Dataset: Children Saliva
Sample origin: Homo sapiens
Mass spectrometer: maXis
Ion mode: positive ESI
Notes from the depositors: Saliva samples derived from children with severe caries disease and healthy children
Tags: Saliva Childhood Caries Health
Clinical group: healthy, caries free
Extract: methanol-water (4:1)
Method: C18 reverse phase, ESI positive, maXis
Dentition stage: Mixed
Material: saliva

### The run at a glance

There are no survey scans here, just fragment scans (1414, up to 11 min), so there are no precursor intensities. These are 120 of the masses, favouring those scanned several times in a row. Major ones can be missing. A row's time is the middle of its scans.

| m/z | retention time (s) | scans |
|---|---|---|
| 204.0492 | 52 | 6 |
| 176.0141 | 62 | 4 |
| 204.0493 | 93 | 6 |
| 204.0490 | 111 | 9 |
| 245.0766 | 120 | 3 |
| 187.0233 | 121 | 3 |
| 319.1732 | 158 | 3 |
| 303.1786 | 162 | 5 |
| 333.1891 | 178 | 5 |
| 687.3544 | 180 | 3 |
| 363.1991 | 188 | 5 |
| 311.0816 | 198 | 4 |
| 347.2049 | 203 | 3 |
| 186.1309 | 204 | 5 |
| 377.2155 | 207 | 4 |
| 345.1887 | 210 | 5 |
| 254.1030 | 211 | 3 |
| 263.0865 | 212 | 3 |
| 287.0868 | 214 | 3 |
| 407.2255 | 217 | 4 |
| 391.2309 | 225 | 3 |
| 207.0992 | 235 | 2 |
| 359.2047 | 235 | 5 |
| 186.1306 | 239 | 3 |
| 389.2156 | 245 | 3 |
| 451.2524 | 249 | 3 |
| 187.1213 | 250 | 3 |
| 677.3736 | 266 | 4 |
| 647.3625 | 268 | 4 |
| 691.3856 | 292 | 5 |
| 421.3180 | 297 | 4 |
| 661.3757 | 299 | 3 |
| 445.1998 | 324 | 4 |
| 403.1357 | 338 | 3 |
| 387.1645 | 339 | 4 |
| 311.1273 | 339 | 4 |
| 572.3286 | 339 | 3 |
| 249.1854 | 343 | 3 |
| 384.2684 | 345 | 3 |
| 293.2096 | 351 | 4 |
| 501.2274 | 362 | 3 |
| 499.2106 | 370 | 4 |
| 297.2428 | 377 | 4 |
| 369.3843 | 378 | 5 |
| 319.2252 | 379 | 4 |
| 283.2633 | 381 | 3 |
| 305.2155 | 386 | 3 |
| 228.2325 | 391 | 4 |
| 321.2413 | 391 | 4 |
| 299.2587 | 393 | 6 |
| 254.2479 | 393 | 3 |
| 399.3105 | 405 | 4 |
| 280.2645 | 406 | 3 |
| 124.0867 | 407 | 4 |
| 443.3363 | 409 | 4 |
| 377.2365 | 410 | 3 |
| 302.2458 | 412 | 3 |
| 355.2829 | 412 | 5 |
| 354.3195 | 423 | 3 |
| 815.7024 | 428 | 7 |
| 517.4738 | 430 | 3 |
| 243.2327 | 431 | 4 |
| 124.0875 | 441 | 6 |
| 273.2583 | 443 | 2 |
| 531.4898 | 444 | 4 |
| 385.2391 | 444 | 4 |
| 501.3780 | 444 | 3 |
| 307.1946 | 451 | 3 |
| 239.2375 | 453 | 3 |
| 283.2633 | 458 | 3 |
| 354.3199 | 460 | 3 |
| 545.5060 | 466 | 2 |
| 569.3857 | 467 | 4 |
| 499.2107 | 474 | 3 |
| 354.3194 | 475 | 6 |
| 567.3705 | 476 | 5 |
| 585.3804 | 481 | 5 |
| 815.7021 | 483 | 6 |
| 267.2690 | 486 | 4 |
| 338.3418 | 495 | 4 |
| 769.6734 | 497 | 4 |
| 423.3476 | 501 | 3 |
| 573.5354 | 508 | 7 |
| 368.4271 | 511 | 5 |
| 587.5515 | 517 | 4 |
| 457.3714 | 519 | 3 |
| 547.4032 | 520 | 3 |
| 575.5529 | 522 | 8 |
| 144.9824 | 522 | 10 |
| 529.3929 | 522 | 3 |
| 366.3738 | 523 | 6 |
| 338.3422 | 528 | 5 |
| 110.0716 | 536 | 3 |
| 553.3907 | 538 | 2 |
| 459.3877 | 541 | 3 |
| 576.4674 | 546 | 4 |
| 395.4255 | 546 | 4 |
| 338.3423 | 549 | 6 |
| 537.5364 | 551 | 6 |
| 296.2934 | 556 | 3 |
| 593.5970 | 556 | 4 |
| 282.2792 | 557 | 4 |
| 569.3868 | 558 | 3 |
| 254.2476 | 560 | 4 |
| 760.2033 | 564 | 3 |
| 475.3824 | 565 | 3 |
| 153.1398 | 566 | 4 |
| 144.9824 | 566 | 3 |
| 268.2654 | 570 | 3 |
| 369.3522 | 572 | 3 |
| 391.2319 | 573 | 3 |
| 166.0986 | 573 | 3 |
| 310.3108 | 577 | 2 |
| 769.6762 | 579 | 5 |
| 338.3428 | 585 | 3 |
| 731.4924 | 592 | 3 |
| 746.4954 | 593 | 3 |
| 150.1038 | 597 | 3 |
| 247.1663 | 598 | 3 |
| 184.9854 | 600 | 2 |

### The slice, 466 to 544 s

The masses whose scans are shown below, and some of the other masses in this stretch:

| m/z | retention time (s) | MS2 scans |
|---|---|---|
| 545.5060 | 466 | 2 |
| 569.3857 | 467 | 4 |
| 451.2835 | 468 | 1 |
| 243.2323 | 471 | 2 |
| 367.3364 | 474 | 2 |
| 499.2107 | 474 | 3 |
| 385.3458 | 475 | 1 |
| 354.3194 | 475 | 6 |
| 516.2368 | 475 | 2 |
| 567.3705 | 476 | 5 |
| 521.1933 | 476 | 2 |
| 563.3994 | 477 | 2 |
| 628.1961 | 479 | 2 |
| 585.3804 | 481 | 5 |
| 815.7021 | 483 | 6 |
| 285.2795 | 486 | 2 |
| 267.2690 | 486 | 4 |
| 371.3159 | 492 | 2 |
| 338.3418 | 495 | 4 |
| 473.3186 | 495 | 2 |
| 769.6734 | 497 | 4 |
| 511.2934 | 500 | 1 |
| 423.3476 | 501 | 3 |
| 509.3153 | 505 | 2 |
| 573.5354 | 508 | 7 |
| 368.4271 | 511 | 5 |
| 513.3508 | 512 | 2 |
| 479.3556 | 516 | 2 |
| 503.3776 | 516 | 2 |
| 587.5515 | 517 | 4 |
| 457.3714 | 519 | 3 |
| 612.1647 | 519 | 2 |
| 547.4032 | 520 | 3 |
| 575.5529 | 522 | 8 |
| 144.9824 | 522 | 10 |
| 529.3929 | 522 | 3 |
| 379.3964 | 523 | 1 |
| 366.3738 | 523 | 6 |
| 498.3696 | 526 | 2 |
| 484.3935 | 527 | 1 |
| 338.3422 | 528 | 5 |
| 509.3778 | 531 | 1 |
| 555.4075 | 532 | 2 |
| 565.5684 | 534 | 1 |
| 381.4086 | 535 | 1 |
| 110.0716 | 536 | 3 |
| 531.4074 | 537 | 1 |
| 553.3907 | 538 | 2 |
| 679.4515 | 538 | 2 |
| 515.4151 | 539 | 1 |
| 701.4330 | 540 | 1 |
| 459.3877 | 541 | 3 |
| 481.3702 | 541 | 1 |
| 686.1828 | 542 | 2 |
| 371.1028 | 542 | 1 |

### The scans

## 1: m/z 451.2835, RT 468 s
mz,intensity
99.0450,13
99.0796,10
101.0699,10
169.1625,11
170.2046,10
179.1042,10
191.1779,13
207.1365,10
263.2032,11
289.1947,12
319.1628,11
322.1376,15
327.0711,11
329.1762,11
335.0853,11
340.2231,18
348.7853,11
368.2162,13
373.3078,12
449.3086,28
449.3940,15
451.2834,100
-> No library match. Formula: undetermined. Low-mass fragments fit 101.0699 C4H9N2O+, 99.0450 C5H7O2+.

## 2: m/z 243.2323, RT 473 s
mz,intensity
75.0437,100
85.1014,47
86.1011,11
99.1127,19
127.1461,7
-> The ion is C15H31O2+.
Annotated peaks:
  85.1014 C6H13+
  75.0437 C3H7O2+
Chance of each structure for C15H30O2 [M+H]+:
  Dodecyl propionate, CCCCCCCCCCCCOC(=O)CC: 29%
  other: 71%

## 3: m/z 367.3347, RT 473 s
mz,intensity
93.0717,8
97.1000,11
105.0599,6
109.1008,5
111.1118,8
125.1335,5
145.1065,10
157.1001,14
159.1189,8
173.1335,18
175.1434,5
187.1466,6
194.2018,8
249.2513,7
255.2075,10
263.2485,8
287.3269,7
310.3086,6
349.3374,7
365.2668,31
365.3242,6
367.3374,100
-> Tentative composition C27H43+. Another ion of the same compound would help confirm this.

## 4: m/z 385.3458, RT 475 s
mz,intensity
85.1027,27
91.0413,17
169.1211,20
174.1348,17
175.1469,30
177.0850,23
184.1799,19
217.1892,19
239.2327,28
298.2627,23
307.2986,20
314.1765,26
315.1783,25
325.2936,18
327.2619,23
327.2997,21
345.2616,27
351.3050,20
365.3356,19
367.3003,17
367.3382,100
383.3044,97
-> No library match. Formula: undetermined. Losses from the precursor: C6H6 to 307.2986.

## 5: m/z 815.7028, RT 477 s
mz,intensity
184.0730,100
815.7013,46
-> SM 42:1;O2, C47H95N2O6P, [M+H]+; sphingomyelin by its class-specific fragments.
Annotated peaks:
  815.7013 C47H96N2O6P+ (precursor)
  184.0730 C5H15NO4P+

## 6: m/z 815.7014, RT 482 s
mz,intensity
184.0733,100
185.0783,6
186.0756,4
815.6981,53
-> Lipid: SM 42:1;O2 (C47H95N2O6P, [M+H]+). Sum composition; the individual chains are not resolved.
Annotated peaks:
  815.6981 C47H96N2O6P+ (precursor)
  184.0733 C5H15NO4P+

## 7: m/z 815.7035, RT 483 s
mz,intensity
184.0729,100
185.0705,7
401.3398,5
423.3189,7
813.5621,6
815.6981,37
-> Fragments are those of a sphingomyelin. Mass fits SM 42:1;O2, C47H95N2O6P, as [M+H]+. Sum composition; the individual chains are not resolved.
Annotated peaks:
  815.6981 C47H96N2O6P+ (precursor)
  185.0705 C11H9N2O+
  184.0729 C5H15NO4P+

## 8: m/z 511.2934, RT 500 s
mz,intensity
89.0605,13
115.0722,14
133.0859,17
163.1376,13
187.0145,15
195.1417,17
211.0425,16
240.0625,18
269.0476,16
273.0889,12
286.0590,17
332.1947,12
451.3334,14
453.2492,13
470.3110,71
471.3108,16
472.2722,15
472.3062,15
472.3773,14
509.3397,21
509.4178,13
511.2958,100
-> Tentative composition C29H45NaO4P+. Another ion of the same compound would help confirm this.

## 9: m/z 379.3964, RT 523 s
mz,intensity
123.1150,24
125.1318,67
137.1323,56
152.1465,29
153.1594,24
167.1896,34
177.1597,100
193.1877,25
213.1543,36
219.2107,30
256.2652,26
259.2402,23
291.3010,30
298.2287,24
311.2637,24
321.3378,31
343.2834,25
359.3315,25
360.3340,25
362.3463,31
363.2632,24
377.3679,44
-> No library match. Formula: undetermined. Low-mass fragments fit 137.1323 C10H17+, 125.1318 C9H17+.

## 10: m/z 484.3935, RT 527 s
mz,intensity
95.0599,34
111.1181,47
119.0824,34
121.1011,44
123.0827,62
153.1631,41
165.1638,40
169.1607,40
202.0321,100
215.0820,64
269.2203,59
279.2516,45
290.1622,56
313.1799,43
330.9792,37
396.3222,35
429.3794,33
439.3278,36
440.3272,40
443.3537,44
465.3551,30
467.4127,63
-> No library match. Formula: undetermined. Low-mass fragments fit 165.1638 C12H21+, 153.1631 C11H21+, 121.1011 C9H13+, 95.0599 C5H7N2+.

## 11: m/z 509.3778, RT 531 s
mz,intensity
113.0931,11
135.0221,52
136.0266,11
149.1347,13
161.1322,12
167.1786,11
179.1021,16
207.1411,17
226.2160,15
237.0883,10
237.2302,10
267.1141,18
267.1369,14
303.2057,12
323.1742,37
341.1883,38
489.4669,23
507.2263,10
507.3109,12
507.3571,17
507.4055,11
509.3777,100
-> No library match. Formula: undetermined. Low-mass fragments fit 167.1786 C12H23+, 161.1322 C12H17+.

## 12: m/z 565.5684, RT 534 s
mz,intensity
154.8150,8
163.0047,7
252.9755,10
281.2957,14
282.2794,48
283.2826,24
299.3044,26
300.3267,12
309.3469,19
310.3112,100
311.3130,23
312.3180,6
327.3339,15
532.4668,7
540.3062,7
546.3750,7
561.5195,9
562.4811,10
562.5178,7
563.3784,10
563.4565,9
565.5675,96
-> C36H73N2O2+; most likely C36H72N2O2 as [M+H]+. No structure assigned.
Annotated peaks:
  565.5675 C36H73N2O2+ (precursor)
  310.3112 C20H40NO+
  300.3267 C19H42NO+
  299.3044 C18H39N2O+
  282.2794 C18H36NO+
  281.2957 C18H37N2+
Chance of each structure for C36H72N2O2 [M+H]+:
  N-[2-(hexadecanoylamino)ethyl]octadecanamide, CCCCCCCCCCCCCCCCCC(=O)NCCNC(=O)CCCCCCCCCCCCCCC: 29%
  N-[4-(hexadecanoylamino)butyl]hexadecanamide, CCCCCCCCCCCCCCCC(=O)NCCCCNC(=O)CCCCCCCCCCCCCCC: 12%
  other: 59%

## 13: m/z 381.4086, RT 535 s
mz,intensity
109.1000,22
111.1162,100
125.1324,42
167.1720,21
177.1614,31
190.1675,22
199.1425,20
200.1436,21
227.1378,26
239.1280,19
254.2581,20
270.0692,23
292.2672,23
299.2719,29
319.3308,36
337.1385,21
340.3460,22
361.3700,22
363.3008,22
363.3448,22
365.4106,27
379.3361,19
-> Tentative composition C26H53O+. A better scan would help confirm this.

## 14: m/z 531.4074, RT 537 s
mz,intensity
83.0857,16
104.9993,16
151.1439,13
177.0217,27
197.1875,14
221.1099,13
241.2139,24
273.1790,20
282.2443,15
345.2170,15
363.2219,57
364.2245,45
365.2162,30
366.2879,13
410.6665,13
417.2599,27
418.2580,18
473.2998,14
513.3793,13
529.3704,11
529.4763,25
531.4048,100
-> Tentative composition C30H59O5S+.

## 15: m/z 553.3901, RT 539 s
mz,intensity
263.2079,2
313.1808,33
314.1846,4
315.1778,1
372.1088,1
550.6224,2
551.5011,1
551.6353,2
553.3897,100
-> Tentative composition C30H58NaO5S+.
Chance of each structure for C30H58O5S [M+Na]+:
  Didodecyl 3,3'-sulphinylbispropionate, CCCCCCCCCCCCOC(=O)CC[S+]([O-])CCC(=O)OCCCCCCCCCCCC: 48%
  other: 52%

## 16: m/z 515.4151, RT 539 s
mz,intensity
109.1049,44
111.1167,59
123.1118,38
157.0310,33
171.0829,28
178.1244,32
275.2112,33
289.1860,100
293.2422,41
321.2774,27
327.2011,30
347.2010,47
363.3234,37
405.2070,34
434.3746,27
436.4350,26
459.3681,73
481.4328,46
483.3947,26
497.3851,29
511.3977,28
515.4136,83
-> Tentative composition C30H59O4S+. A better scan would help confirm this. Much of the strong signal is not assigned to this ion.

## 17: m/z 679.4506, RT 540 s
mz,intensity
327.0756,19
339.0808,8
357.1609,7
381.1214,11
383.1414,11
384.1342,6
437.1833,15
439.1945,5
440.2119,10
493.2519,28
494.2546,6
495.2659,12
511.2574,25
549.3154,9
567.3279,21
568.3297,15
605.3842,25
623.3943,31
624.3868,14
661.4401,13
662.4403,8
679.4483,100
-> Tentative composition C42H64O5P+. A better scan would help confirm this.

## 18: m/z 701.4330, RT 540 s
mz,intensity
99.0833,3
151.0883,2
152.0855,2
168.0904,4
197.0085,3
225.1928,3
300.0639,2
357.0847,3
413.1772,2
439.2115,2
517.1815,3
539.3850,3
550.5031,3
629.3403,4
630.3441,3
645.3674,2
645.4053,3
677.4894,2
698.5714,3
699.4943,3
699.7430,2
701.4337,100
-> Tentative composition C42H63NaO5P+. Another ion of the same compound would help confirm this.

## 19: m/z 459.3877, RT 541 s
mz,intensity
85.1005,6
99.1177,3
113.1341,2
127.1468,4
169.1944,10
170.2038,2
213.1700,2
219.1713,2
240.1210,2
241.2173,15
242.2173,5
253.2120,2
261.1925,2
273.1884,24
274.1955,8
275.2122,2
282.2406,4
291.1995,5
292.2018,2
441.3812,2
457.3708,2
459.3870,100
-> Tentative composition C27H55O3S+.
Annotated peaks:
  459.3870 C27H55O3S+ (precursor)
  291.1995 C15H31O3S+
  273.1884 C15H29O2S+
  241.2173 C15H29O2+
  169.1944 C12H25+
  99.1177 C7H15+
  85.1005 C6H13+
Chance of each structure for C27H54O3S [M+H]+:
  CCCCCCCCCCCCOC(=O)CCS(=O)CCCCCCCCCCCC (in silico): 13%
  other: 87%

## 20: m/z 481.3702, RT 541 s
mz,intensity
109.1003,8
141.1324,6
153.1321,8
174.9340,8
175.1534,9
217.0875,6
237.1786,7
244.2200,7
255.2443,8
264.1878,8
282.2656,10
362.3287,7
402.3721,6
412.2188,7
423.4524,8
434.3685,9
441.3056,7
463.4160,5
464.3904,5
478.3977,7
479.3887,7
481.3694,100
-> Tentative composition C27H54NaO3S+. Another ion of the same compound would help confirm this.

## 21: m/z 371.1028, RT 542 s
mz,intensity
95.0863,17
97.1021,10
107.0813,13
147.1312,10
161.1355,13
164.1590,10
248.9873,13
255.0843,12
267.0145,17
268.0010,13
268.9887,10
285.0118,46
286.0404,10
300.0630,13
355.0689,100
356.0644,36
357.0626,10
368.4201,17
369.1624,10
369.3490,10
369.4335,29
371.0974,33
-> Reads as siloxane background ion. A better scan would help confirm this.

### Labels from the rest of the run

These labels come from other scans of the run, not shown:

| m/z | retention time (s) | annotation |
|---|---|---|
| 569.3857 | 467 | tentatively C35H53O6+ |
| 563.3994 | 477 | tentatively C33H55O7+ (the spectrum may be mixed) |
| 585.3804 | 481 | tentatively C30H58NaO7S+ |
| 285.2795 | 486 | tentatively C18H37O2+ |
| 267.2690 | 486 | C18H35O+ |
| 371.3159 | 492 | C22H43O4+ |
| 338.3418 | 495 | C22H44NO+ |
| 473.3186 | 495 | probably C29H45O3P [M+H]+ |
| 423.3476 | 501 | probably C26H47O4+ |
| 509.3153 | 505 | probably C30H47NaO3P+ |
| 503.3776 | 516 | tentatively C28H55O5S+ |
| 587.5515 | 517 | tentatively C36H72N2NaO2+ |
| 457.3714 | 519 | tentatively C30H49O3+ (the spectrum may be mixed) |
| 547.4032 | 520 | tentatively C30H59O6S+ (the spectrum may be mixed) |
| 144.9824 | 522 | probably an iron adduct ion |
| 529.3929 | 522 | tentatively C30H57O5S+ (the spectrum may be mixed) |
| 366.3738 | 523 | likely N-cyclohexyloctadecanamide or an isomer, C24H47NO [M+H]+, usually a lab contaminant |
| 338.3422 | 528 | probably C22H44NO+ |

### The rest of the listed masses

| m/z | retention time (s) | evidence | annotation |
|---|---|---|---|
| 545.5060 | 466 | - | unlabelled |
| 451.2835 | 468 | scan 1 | unlabelled |
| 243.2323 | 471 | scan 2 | C15H31O2+ |
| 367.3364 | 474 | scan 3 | tentatively C27H43+ |
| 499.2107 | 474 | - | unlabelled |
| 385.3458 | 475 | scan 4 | unlabelled |
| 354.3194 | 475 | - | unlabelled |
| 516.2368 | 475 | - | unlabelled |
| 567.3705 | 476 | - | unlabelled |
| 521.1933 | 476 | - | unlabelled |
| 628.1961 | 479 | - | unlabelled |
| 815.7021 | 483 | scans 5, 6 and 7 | SM 42:1;O2, C47H95N2O6P [M+H]+ |
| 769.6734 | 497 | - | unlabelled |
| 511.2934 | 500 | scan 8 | tentatively C29H45NaO4P+ |
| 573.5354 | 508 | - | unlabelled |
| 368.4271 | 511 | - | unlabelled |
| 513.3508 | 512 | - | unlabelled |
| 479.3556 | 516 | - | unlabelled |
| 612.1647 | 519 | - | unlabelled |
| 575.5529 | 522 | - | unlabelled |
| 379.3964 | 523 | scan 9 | unlabelled |
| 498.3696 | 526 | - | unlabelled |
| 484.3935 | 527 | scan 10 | unlabelled |
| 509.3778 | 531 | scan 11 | unlabelled |
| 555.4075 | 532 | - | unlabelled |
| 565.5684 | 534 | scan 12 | probably C36H72N2O2 [M+H]+ |
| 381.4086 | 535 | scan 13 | tentatively C26H53O+ |
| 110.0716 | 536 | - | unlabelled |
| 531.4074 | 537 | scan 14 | tentatively C30H59O5S+ |
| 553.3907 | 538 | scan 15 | tentatively C30H58NaO5S+ |
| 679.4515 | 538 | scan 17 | tentatively C42H64O5P+ |
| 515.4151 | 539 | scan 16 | tentatively C30H59O4S+ (the spectrum may be mixed) |
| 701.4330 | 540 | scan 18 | tentatively C42H63NaO5P+ |
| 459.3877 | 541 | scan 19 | tentatively C27H55O3S+ |
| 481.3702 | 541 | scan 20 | tentatively C27H54NaO3S+ |
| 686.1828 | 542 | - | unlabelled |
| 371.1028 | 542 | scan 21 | probably a siloxane background ion |